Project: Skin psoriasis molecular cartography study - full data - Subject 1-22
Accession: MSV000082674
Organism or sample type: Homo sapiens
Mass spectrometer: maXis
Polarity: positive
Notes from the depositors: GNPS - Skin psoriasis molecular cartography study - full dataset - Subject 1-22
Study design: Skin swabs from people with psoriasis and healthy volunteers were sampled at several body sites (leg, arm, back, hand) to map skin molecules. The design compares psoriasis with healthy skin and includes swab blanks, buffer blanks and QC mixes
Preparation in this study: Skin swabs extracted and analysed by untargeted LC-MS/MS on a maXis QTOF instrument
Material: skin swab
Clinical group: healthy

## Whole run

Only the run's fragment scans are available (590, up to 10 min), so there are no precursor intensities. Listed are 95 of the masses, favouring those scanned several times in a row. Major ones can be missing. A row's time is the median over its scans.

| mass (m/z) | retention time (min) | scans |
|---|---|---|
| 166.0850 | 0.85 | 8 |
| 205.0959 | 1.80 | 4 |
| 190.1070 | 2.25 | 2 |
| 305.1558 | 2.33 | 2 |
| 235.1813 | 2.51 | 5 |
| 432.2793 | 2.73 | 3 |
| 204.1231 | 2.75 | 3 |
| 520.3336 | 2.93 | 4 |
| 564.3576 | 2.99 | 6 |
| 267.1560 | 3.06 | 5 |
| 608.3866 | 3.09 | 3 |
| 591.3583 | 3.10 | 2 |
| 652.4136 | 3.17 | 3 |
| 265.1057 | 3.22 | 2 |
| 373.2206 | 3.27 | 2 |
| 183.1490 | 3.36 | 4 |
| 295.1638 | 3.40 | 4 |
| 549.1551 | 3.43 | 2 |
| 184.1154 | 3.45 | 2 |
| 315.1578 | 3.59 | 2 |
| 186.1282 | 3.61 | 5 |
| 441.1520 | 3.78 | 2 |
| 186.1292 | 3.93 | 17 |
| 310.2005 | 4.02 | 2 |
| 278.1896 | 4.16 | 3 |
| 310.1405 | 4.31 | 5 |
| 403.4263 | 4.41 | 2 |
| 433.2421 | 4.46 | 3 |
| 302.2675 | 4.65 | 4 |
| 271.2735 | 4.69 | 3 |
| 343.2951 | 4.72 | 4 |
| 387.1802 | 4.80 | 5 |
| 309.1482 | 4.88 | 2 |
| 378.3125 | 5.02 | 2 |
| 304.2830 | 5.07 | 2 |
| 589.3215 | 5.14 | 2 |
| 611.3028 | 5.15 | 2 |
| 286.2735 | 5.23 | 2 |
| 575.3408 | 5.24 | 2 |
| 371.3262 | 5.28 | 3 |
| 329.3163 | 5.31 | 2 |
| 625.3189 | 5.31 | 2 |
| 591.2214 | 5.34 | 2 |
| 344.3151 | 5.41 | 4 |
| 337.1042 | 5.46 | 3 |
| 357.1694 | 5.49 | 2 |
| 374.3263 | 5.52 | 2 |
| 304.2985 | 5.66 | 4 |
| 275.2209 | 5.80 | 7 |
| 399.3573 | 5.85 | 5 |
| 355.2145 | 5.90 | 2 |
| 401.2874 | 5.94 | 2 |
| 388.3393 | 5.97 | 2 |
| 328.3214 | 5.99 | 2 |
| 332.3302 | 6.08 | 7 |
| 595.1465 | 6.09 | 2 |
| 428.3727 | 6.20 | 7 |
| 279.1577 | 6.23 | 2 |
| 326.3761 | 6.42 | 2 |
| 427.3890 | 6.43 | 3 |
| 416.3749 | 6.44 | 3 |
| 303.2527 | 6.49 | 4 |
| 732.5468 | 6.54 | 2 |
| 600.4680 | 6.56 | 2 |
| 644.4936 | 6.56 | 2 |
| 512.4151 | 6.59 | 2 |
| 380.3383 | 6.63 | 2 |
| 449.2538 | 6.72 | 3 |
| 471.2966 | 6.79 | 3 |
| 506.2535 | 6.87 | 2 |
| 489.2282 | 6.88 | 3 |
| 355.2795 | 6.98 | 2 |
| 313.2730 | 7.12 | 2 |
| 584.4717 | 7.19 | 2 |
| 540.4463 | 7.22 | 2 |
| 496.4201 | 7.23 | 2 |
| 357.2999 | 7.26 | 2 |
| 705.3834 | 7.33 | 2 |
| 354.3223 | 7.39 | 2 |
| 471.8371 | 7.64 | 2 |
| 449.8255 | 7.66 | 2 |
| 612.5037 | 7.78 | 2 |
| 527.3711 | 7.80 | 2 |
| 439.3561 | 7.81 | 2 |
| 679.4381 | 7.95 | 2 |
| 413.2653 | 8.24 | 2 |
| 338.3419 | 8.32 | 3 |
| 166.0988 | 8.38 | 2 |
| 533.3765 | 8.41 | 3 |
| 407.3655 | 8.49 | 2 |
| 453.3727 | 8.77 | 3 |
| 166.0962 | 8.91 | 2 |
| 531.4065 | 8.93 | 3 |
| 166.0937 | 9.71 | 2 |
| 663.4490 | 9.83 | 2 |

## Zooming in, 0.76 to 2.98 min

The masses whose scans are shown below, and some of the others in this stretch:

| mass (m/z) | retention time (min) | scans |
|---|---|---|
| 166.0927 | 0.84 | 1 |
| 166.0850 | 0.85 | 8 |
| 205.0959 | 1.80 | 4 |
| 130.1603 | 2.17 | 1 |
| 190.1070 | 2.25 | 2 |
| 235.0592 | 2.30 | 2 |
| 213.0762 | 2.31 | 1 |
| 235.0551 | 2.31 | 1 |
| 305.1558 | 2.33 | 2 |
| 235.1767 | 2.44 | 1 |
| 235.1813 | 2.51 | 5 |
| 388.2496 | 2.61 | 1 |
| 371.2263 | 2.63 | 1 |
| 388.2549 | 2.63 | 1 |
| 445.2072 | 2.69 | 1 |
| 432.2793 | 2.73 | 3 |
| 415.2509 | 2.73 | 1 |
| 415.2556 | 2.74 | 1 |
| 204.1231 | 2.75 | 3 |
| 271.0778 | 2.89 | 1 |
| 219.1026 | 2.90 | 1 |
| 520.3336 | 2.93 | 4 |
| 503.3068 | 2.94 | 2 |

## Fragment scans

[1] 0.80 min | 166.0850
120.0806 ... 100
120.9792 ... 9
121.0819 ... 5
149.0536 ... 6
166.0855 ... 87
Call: Ion formula C9H12NO2+; adduct and structure open. Confidence 0.95.
Peak formulas, by exact mass:
  m/z 120.0806 C8H10N+ loss of CH2O2
  m/z 166.0855 C9H12NO2+ (precursor)

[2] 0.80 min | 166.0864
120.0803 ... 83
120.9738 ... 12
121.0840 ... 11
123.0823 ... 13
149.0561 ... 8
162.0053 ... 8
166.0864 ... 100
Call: Best ion formula, uncertain: C9H12NO2+. This scan alone may not settle the call. Confidence 0.80.
Peak formulas, by exact mass:
  m/z 120.0803 C8H10N+ loss of CH2O2
  m/z 166.0864 C9H12NO2+ (precursor)

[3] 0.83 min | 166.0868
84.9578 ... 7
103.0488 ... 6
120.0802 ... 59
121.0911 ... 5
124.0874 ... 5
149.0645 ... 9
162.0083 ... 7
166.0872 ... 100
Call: Best ion formula, uncertain: C9H12NO2+. This scan alone may not settle the call. Confidence 0.83.
Peak formulas, by exact mass:
  m/z 120.0802 C8H10N+ loss of CH2O2
  m/z 166.0872 C9H12NO2+ (precursor)

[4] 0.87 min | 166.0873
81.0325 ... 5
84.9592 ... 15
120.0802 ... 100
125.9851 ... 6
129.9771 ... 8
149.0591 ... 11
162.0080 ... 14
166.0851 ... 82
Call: Likely Phenylalanine, NC(Cc1ccccc1)C(=O)O (C9H11NO2, [M+H]+). Confidence 0.88. Class: Carboxylic acids and derivatives.
Structure candidates for C9H11NO2 [M+H]+, most likely first:
  Phenylalanine, NC(Cc1ccccc1)C(=O)O: 88%
  not listed: 12%
Peak formulas, by exact mass:
  m/z 81.0325 C5H5O+ loss of C4H7NO
  m/z 120.0802 C8H10N+ phenylalanine immonium
  m/z 149.0591 C9H9O2+ loss of NH3
  m/z 166.0851 C9H12NO2+ (precursor)

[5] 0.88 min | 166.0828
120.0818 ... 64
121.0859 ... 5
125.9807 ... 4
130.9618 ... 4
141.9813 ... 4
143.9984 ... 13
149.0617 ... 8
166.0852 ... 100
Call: Best ion formula, uncertain: C7H13NNaO2+. This scan alone may not settle the call.

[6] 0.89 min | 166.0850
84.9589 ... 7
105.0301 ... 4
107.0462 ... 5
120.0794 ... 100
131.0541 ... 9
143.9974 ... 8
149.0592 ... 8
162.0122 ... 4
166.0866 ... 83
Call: Best ion formula, uncertain: C9H12NO2+. This scan alone may not settle the call.

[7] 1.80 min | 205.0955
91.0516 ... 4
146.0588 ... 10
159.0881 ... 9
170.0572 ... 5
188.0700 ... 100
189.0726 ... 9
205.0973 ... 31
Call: [M+H]+ of Tryptophan (C11H12N2O2); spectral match. NC(Cc1c[nH]c2ccccc12)C(=O)O The isomer O=C(O)CNCc1c[nH]c2ccccc12 fits about as well. Belongs to Indoles and derivatives.
Peak formulas, by exact mass:
  m/z 146.0588 C9H8NO+ loss of C2H5NO
  m/z 188.0700 C11H10NO2+ loss of NH3
  m/z 205.0973 C11H13N2O2+ (precursor)

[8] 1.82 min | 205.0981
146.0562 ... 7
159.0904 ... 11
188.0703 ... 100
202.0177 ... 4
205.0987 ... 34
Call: Likely Tryptophan, NC(Cc1c[nH]c2ccccc12)C(=O)O (C11H12N2O2, [M+H]+). Confidence 0.77. Class: Indoles and derivatives.
Structure candidates for C11H12N2O2 [M+H]+, most likely first:
  Tryptophan, NC(Cc1c[nH]c2ccccc12)C(=O)O: 77%
  not listed: 23%
Peak formulas, by exact mass:
  m/z 159.0904 C10H11N2+ tryptophan immonium
  m/z 188.0703 C11H10NO2+ loss of NH3
  m/z 205.0987 C11H13N2O2+ (precursor)

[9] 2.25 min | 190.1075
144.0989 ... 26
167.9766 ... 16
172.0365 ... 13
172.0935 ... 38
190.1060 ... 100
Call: Ion formula C8H16NO4+; adduct and structure open.

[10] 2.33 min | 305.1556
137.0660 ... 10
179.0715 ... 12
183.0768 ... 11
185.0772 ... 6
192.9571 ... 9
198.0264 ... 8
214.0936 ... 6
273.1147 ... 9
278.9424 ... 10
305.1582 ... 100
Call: Best ion formula, uncertain: C12H26NaO7+. Another ion of the same compound would help confirm this.

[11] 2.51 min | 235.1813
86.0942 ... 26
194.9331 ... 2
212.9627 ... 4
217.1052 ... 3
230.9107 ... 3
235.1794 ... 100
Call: Best ion formula, uncertain: C14H23N2O+.

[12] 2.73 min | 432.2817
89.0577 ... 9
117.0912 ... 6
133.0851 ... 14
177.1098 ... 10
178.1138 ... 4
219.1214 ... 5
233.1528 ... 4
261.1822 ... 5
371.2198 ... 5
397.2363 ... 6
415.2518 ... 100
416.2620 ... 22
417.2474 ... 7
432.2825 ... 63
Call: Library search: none. No confident formula.

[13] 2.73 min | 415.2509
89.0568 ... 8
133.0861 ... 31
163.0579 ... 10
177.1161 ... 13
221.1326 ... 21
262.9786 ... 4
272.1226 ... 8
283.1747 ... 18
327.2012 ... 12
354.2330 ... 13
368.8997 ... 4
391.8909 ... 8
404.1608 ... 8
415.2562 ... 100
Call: Likely Nonaethylene glycol, OCCOCCOCCOCCOCCOCCOCCOCCOCCO (C18H38O10, [M+H]+). Confidence 0.81.
Structure candidates for C18H38O10 [M+H]+, most likely first:
  Nonaethylene glycol, OCCOCCOCCOCCOCCOCCOCCOCCOCCO: 81%
  not listed: 19%
Peak formulas, by exact mass:
  m/z 133.0861 C6H13O3+
  m/z 221.1326 C17H17+
  m/z 283.1747 C12H27O7+
  m/z 327.2012 C14H31O8+ loss of C4H8O2
  m/z 415.2562 C18H39O10+ (precursor)

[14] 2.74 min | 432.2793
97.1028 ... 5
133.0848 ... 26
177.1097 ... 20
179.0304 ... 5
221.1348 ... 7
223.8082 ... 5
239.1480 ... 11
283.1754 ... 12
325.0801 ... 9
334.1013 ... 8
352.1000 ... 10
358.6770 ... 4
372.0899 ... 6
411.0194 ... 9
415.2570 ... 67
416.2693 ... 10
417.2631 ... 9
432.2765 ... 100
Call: Appears at about the same time as scan 13, and the two masses fit one molecule, C18H38O10, as [M+H]+ there and [M+NH4]+ here. The ion is then C18H42NO10+.

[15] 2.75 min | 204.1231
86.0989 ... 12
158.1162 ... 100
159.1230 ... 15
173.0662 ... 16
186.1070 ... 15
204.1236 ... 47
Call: Ion formula C9H18NO4+; adduct and structure open. Confidence 0.96. Class: Carboxylic acids and derivatives. This scan alone may not settle the call.
Peak formulas, by exact mass:
  m/z 158.1162 C8H16NO2+ loss of CH2O2
  m/z 204.1236 C9H18NO4+ (precursor)

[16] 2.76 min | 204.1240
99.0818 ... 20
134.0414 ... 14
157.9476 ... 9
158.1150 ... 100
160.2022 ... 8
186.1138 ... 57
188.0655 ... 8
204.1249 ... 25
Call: Ion formula C9H18NO4+; adduct and structure open. This scan alone may not settle the call.

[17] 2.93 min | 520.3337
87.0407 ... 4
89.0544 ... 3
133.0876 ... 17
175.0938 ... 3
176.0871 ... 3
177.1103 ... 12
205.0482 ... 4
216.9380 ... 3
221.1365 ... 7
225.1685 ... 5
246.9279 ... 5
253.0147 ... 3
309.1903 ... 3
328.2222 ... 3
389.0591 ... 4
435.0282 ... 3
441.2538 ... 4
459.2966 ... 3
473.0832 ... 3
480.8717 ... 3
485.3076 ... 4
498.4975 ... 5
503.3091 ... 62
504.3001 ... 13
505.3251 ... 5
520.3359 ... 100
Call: Ion formula C22H50NO12+; adduct and structure open. Confidence 0.98. Class: Organooxygen compounds. This scan alone may not settle the call.
Peak formulas, by exact mass:
  m/z 205.0482 C11H9O4+
  m/z 221.1365 C10H21O5+
  m/z 503.3091 C22H47O12+ loss of NH3
  m/z 504.3001 C21H46NO12+ loss of CH4
  m/z 520.3359 C22H50NO12+ (precursor)

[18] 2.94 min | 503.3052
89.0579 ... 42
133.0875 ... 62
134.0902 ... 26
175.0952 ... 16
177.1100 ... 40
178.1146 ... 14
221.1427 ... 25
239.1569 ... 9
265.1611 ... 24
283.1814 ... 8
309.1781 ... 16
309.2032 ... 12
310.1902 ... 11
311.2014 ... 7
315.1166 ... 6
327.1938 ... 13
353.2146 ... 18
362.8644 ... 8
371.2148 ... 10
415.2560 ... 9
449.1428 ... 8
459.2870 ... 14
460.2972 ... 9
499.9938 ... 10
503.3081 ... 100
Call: Ion formula C22H47O12+; adduct and structure open. Much of the strong signal is not assigned to this ion.

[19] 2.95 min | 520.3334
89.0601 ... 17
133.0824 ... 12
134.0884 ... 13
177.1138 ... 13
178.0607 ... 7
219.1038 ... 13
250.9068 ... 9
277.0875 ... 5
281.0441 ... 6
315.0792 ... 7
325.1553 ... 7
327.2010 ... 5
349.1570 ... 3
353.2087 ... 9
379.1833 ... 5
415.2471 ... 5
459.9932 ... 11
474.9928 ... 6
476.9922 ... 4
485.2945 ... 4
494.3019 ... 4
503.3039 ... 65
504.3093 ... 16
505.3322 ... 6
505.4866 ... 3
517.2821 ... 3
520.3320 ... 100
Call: Ion formula C22H50NO12+; adduct and structure open. Confidence 0.97. Class: Organooxygen compounds. This scan alone may not settle the call.
Peak formulas, by exact mass:
  m/z 89.0601 C4H9O2+
  m/z 177.1138 C11H15NO+•
  m/z 219.1038 C16H13N+•
  m/z 327.2010 C14H31O8+
  m/z 485.2945 C22H45O11+ loss of H2O + NH3
  m/z 503.3039 C22H47O12+ loss of NH3
  m/z 520.3320 C22H50NO12+ (precursor)

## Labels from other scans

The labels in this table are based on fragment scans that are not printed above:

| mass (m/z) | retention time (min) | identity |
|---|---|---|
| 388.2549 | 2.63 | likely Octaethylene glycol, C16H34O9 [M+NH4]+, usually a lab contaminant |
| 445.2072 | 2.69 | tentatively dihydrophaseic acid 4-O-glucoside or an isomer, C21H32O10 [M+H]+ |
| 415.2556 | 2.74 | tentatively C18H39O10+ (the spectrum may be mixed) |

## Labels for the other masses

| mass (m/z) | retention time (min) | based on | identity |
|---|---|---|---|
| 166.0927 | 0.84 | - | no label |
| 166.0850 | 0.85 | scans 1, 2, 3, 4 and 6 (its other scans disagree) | likely Phenylalanine, C9H11NO2 [M+H]+ |
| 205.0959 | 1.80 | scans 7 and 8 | putatively Tryptophan or an isomer, C11H12N2O2 [M+H]+ |
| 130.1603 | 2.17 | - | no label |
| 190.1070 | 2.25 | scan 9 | probably C8H16NO4+ |
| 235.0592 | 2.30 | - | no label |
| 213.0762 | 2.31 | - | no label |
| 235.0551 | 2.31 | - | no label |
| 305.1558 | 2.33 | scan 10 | tentatively C12H26NaO7+ |
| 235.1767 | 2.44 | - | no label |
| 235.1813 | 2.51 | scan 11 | tentatively C14H23N2O+ |
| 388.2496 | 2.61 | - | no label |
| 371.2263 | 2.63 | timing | probably [M+H]+ of the molecule that gives 388.2549 (likely Octaethylene glycol), usually a lab contaminant |
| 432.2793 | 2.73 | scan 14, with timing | probably [M+NH4]+ of the molecule that gives 415.2509 (likely Nonaethylene glycol), usually a lab contaminant |
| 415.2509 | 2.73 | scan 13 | likely Nonaethylene glycol, C18H38O10 [M+H]+, usually a lab contaminant |
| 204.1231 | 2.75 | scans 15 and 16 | probably C9H18NO4+ |
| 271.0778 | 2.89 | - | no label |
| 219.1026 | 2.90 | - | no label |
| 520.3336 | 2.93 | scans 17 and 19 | probably C22H50NO12+ |
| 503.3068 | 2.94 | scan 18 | probably C22H47O12+ (the spectrum may be mixed) |

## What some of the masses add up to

- At 2.63 min, 2 masses probably come from one molecule, likely Octaethylene glycol (C16H34O9), usually a lab contaminant: 388.2549 [M+NH4]+ and 371.2263 [M+H]+.
- At 2.73 min, 2 masses probably come from one molecule, likely Nonaethylene glycol (C18H38O10), usually a lab contaminant: 415.2509 [M+H]+ and 432.2793 [M+NH4]+.